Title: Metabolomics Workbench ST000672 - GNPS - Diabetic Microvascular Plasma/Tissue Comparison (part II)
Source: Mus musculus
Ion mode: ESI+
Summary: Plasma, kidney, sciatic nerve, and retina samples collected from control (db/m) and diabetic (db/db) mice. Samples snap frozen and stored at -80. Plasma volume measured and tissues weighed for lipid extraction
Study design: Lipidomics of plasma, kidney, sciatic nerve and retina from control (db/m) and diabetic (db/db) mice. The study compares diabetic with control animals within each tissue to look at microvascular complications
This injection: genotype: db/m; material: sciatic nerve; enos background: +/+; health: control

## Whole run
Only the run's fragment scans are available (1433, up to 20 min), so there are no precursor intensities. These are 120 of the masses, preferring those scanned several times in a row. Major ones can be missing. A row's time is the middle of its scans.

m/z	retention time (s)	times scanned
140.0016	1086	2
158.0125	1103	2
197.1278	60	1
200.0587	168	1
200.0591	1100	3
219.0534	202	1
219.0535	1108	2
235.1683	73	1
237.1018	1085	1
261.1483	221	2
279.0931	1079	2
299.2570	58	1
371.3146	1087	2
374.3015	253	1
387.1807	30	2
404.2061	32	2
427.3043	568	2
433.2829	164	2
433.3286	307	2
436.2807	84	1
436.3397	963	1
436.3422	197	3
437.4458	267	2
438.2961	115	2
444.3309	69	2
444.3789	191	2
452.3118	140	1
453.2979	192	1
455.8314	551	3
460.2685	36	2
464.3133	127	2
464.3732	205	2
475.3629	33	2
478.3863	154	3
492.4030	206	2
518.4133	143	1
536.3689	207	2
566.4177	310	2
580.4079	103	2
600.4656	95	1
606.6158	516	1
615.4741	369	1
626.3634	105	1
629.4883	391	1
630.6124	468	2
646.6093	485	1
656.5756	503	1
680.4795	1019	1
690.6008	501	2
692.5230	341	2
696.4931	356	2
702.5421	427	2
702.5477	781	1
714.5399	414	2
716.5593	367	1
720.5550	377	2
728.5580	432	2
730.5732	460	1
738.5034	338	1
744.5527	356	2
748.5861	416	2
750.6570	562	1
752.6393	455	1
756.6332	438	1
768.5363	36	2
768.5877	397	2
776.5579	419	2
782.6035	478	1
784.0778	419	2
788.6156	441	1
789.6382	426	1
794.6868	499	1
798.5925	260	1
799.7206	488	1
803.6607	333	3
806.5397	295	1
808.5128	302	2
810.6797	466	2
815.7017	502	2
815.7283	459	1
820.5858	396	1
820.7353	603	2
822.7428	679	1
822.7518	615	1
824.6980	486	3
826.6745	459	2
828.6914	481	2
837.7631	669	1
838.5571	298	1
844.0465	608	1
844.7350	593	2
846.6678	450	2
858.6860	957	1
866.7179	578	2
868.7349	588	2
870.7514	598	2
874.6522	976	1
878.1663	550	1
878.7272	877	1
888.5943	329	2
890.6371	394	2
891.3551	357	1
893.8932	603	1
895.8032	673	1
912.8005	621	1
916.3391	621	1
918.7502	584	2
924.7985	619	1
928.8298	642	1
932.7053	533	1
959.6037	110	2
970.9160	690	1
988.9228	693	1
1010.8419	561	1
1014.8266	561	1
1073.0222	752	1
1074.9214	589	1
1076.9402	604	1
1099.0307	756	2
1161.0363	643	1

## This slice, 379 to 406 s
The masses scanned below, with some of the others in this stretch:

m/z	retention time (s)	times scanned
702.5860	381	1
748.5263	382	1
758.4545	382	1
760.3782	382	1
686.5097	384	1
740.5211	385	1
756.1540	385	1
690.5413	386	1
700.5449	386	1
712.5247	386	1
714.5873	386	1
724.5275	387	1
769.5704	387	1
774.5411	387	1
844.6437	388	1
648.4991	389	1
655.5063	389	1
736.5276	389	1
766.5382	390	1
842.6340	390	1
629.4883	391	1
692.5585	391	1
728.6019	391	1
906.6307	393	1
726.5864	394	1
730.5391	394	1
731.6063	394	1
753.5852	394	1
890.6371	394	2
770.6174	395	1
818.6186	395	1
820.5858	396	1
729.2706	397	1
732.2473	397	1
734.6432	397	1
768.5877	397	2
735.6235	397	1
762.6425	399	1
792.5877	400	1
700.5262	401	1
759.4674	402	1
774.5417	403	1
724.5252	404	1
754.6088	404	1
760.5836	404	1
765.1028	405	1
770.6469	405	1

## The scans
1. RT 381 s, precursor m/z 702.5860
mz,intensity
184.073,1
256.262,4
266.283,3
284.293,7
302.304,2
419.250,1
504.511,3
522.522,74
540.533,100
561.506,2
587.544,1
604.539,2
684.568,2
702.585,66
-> Tentative: HexCer 34:0;O2 (C40H79NO8, [M+H]+). Sum composition; the individual chains are not resolved.
Fragment ions:
  256.262 C16H34NO+
  266.283 C18H36N+
  284.293 C18H38NO+
  504.511 C34H66NO+ loss of C6H14O7
  522.522 C34H68NO2+ loss of C6H12O6
  540.533 C34H70NO3+ loss of C6H10O5
  702.585 precursor

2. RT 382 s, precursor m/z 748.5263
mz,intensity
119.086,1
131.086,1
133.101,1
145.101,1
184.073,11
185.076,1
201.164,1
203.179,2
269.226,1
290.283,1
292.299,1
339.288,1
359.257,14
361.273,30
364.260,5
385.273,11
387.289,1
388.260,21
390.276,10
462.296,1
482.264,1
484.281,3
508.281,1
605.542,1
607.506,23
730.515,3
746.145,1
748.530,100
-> Ion formula C43H75NO7P+; adduct and structure open. Confidence 0.99.
Fragment ions:
  184.073 C5H15NO4P+
  203.179 C15H23+
  269.226 C20H29+
  359.257 C23H35O3+
  361.273 C23H37O3+
  364.260 C18H39NO4P+
  388.260 C20H39NO4P+
  390.276 C20H41NO4P+
  482.264 C25H41NO6P+
  484.281 C25H43NO6P+
  730.515 C43H73NO6P+ loss of H2O
  748.530 precursor

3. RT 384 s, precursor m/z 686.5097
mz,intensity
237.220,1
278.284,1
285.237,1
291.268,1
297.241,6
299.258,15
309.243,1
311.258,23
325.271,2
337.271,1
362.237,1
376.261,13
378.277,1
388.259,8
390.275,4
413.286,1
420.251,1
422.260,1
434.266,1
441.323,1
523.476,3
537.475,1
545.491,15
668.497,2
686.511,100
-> Ion C38H73NO7P+, likely [M+H]+ of C38H72NO7P; structure open. Confidence 0.97.
Fragment ions:
  297.241 C18H33O3+
  299.258 C18H35O3+
  311.258 C19H35O3+
  376.261 C19H39NO4P+
  388.259 C20H39NO4P+
  390.275 C20H41NO4P+
  434.266 C21H41NO6P+
  523.476 C36H61NO+•
  545.491 C36H65O3+ loss of C2H8NO4P
  668.497 C38H71NO6P+ loss of H2O
  686.511 precursor

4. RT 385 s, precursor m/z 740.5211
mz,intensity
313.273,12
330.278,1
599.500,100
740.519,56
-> Ion formula C41H75NO8P+; adduct and structure open. Confidence 1.00.
Fragment ions:
  313.273 C19H37O3+
  599.500 C39H67O4+ loss of C2H8NO4P
  740.519 precursor

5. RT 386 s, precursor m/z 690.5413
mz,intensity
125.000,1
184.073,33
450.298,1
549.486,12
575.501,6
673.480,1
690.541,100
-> [M+H]+ of PC O-30:1, C38H76NO7P (rule-based lipid annotation). Sum composition; the individual chains are not resolved.
Fragment ions:
  184.073 C5H15NO4P+
  549.486 C35H65O4+
  575.501 C37H67O4+
  690.541 precursor

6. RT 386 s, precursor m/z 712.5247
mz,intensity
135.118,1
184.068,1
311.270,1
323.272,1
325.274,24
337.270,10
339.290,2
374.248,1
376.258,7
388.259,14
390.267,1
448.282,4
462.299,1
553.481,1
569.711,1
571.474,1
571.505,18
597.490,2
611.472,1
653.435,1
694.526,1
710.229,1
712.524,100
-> Appears at about the same time as scan 5, and together they fit one molecule, C38H76NO7P, as [M+H]+ there and [M+Na]+ here. Without that clue: Ion C40H75NO7P+, likely [M+H]+ of C40H74NO7P; structure open. Confidence 0.97. Likely class: Glycerophospholipids.
Fragment ions:
  325.274 C20H37O3+
  339.290 C21H39O3+
  388.259 C20H39NO4P+
  448.282 C22H43NO6P+
  462.299 C23H45NO6P+
  571.505 C38H67O3+ loss of C2H8NO4P
  597.490 C39H65O4+
  712.524 precursor

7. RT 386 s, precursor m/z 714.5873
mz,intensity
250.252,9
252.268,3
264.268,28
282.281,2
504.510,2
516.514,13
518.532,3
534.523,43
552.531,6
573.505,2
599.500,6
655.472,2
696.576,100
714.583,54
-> Ion C41H80NO8+, likely [M+H]+ of C41H79NO8; structure open. Confidence 0.99. Likely class: Sphingolipids.
Fragment ions:
  250.252 C17H32N+
  264.268 C18H34N+
  516.514 C35H66NO+ loss of C6H14O7
  534.523 C35H68NO2+ loss of C6H12O6
  599.500 C39H67O4+
  696.576 C41H78NO7+ loss of H2O
  714.583 precursor

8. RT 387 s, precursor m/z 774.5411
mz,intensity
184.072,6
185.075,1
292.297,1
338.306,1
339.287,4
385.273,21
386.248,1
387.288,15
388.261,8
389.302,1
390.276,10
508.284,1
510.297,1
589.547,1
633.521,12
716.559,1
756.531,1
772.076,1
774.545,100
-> Ion formula C45H77NO7P+; adduct and structure open. Confidence 0.98. Likely class: Glycerophospholipids.
Fragment ions:
  184.072 C5H15NO4P+
  339.287 C21H39O3+
  387.288 C25H39O3+
  388.261 C20H39NO4P+
  389.302 C25H41O3+
  390.276 C20H41NO4P+
  508.284 C27H43NO6P+
  510.297 C27H45NO6P+
  756.531 C45H75NO6P+ loss of H2O
  774.545 precursor

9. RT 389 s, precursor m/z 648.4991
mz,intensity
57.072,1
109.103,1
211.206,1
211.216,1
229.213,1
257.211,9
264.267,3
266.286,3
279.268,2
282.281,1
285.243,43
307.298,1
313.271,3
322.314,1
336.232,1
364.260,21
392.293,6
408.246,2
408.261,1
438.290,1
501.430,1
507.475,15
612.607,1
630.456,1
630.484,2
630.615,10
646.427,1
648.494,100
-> Ion C35H71NO7P+, likely [M+H]+ of C35H70NO7P; structure open. Confidence 0.97.
Fragment ions:
  257.211 C15H29O3+
  264.267 C18H34N+
  279.268 C19H35O+
  285.243 C17H33O3+
  364.260 C18H39NO4P+
  392.293 C20H43NO4P+
  507.475 C33H63O3+ loss of C2H8NO4P
  630.484 C35H69NO6P+ loss of H2O
  648.494 precursor

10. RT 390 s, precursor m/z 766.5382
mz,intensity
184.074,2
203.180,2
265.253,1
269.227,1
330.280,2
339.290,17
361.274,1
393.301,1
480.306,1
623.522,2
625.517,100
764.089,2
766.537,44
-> phosphatidylethanolamine; PE 38:5; C43H76NO8P; [M+H]+.
Fragment ions:
  339.290 C21H39O3+
  766.537 precursor

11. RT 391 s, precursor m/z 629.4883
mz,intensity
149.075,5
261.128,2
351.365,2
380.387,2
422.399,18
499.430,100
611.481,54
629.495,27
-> Ion C35H69N2O5S+, likely [M+H]+ of C35H68N2O5S; structure open. Confidence 0.98.
Fragment ions:
  149.075 C5H13N2OS+
  422.399 C27H52NO2+
  611.481 C35H67N2O4S+ loss of H2O
  629.495 precursor
Possible structures for C35H68N2O5S [M+H]+ (probability):
  CCCCCCCCCCCCCCCCCCCCCCCC(=O)SCCNC(=O)CCNC(=O)C(O)C(C)(C)CO (in silico) 0.11
  not listed 0.89

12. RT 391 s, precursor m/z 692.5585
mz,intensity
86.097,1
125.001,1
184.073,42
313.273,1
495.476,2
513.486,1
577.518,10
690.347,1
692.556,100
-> Lipid: PC O-30:0 (C38H78NO7P, [M+H]+). Sum composition; the individual chains are not resolved.
Fragment ions:
  184.073 C5H15NO4P+
  495.476 C32H63O3+ loss of C6H16NO4P
  577.518 C37H69O4+
  692.556 precursor

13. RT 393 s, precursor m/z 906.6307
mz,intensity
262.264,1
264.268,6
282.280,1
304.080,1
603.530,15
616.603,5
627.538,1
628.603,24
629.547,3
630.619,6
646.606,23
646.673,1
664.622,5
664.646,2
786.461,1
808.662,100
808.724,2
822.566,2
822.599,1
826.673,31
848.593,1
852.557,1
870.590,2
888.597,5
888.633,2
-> Ion C48H92NO12S+, likely [M+H]+ of C48H91NO12S; structure open. Confidence 0.97.
Fragment ions:
  264.268 C18H34N+
  616.603 C41H78NO2+
  630.619 C42H80NO2+
  664.622 C42H82NO4+
  808.662 C48H90NO8+ loss of H2O4S
  826.673 C48H92NO9+ loss of SO3

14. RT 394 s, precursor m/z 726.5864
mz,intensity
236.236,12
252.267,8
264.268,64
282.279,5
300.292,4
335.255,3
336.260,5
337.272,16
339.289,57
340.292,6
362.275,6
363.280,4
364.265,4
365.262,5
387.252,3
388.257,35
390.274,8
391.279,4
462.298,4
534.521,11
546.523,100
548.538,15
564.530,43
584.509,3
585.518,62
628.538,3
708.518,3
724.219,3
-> Level 3: HexCer 18:1;O2/18:1 | C42H79NO8 | [M+H]+.
Fragment ions:
  236.236 C16H30N+
  252.267 C17H34N+
  264.268 C18H34N+
  282.279 C18H36NO+
  300.292 C18H38NO2+
  337.272 C21H37O3+
  339.289 C21H39O3+
  534.521 C35H68NO2+ loss of C7H12O6
  546.523 C36H68NO2+ loss of C6H12O6
  548.538 C36H70NO2+ loss of C6H10O6
  564.530 C40H68O+•

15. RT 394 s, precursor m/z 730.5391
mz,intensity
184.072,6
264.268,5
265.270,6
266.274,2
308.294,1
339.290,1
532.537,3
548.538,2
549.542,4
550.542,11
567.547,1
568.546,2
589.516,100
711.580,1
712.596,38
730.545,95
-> Level 4: C40H77NO8P+.
Fragment ions:
  184.072 C5H15NO4P+
  264.268 C18H34N+
  589.516 C38H69O4+ loss of C2H8NO4P
  730.545 precursor

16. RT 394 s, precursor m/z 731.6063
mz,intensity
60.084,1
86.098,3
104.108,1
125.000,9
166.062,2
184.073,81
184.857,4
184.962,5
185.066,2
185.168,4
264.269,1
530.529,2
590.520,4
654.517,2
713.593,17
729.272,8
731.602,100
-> Fragments are those of a sphingomyelin. Mass fits SM 36:1;O2, C41H83N2O6P, as [M+H]+. Sum composition; the individual chains are not resolved.
Fragment ions:
  125.000 C2H6O4P+
  184.073 C5H15NO4P+
  713.593 C41H82N2O5P+ loss of H2O
  731.602 precursor

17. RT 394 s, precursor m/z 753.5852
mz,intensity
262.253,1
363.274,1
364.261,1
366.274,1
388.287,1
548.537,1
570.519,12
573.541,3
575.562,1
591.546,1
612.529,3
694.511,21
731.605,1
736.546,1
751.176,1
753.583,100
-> Appears at about the same time as scan 16, and the two masses fit one molecule, C41H83N2O6P, as [M+H]+ there and [M+Na]+ here. Lipid SM 36:1;O2 (C41H83N2O6P, [M+Na]+); chains and positions are not fixed. Confidence 0.93.
Fragment ions:
  262.253 C18H32N+
  694.511 C38H74NNaO6P+ loss of C3H9N
  753.583 precursor

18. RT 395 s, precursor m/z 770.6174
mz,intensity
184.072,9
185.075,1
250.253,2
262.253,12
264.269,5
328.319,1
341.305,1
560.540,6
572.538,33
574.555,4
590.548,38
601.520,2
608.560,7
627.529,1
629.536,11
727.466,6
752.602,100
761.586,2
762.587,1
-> Ion C44H84NO9+, likely [M+H]+ of C44H83NO9; structure open. Confidence 0.96.
Fragment ions:
  262.253 C18H32N+
  264.269 C18H34N+
  560.540 C37H70NO2+
  572.538 C38H70NO2+ loss of C6H14O7
  590.548 C38H72NO3+ loss of C6H12O6
  608.560 C38H74NO4+ loss of C6H10O5
  629.536 C37H73O7+ loss of C7H11NO2
  752.602 C44H82NO8+ loss of H2O

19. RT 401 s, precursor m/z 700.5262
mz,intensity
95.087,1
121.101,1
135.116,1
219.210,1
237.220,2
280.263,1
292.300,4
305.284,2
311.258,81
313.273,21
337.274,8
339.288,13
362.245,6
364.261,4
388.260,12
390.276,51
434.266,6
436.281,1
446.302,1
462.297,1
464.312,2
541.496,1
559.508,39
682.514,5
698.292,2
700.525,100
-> Ion C39H75NO7P+, likely [M+H]+ of C39H74NO7P; structure open. Confidence 0.95.
Fragment ions:
  292.300 C20H38N+
  311.258 C19H35O3+
  313.273 C19H37O3+
  337.274 C21H37O3+
  339.288 C21H39O3+
  362.245 C18H37NO4P+
  364.261 C18H39NO4P+
  388.260 C20H39NO4P+
  390.276 C20H41NO4P+
  434.266 C21H41NO6P+
  559.508 C37H67O3+ loss of C2H8NO4P
  682.514 C39H73NO6P+ loss of H2O
  700.525 precursor

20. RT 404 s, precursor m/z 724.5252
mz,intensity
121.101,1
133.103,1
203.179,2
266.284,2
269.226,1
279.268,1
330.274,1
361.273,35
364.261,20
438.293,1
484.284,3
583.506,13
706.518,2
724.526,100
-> Tentatively the lipid PE O-36:5 (C41H74NO7P, [M+H]+). Confidence 0.59.
Fragment ions:
  203.179 C15H23+
  266.284 C18H36N+
  269.226 C20H29+
  361.273 C23H37O3+
  364.261 C18H39NO4P+
  484.284 C25H43NO6P+
  583.506 C39H67O3+ loss of C2H8NO4P
  706.518 C41H73NO6P+ loss of H2O
  724.526 precursor

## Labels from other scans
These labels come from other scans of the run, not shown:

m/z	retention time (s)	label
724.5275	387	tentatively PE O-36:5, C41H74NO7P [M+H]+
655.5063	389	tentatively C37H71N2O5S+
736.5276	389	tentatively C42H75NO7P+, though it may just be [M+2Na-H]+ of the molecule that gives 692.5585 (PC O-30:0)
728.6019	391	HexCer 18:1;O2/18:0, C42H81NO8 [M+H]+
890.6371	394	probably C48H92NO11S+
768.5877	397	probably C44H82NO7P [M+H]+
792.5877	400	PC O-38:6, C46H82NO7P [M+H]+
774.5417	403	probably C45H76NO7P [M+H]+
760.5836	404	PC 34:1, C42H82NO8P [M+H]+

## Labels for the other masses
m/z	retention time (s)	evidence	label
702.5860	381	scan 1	tentatively HexCer 34:0;O2 or an isomer, C40H79NO8 [M+H]+
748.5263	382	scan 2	C43H75NO7P+
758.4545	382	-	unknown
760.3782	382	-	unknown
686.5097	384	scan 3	probably C38H72NO7P [M+H]+
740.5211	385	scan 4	C41H75NO8P+
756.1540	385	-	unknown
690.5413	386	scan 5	PC O-30:1, C38H76NO7P [M+H]+
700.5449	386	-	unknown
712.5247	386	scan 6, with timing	probably C40H74NO7P [M+H]+, though it may just be [M+Na]+ of the molecule that gives 690.5413 (PC O-30:1)
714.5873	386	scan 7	probably C41H79NO8 [M+H]+
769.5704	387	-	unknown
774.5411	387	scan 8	C45H77NO7P+
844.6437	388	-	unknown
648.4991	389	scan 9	probably C35H70NO7P [M+H]+
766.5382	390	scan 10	PE 38:5, C43H76NO8P [M+H]+
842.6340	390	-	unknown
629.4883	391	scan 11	probably C35H68N2O5S [M+H]+
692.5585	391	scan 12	PC O-30:0, C38H78NO7P [M+H]+
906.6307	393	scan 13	probably C48H91NO12S [M+H]+
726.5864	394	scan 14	HexCer 18:1;O2/18:1, C42H79NO8 [M+H]+
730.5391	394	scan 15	C40H77NO8P+
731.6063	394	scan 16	SM 36:1;O2, C41H83N2O6P [M+H]+
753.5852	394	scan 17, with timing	probably [M+Na]+ of the molecule that gives 731.6063 (SM 36:1;O2)
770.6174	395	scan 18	probably C44H83NO9 [M+H]+
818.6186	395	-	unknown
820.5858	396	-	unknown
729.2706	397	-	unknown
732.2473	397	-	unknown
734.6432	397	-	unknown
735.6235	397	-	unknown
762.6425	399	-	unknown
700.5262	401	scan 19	probably C39H74NO7P [M+H]+
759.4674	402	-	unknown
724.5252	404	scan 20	tentatively PE O-36:5, C41H74NO7P [M+H]+
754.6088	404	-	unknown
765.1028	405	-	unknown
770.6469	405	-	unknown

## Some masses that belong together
- At 394 s, 2 masses probably come from one molecule, SM 36:1;O2 (C41H83N2O6P): 731.6063 [M+H]+ and 753.5852 [M+Na]+.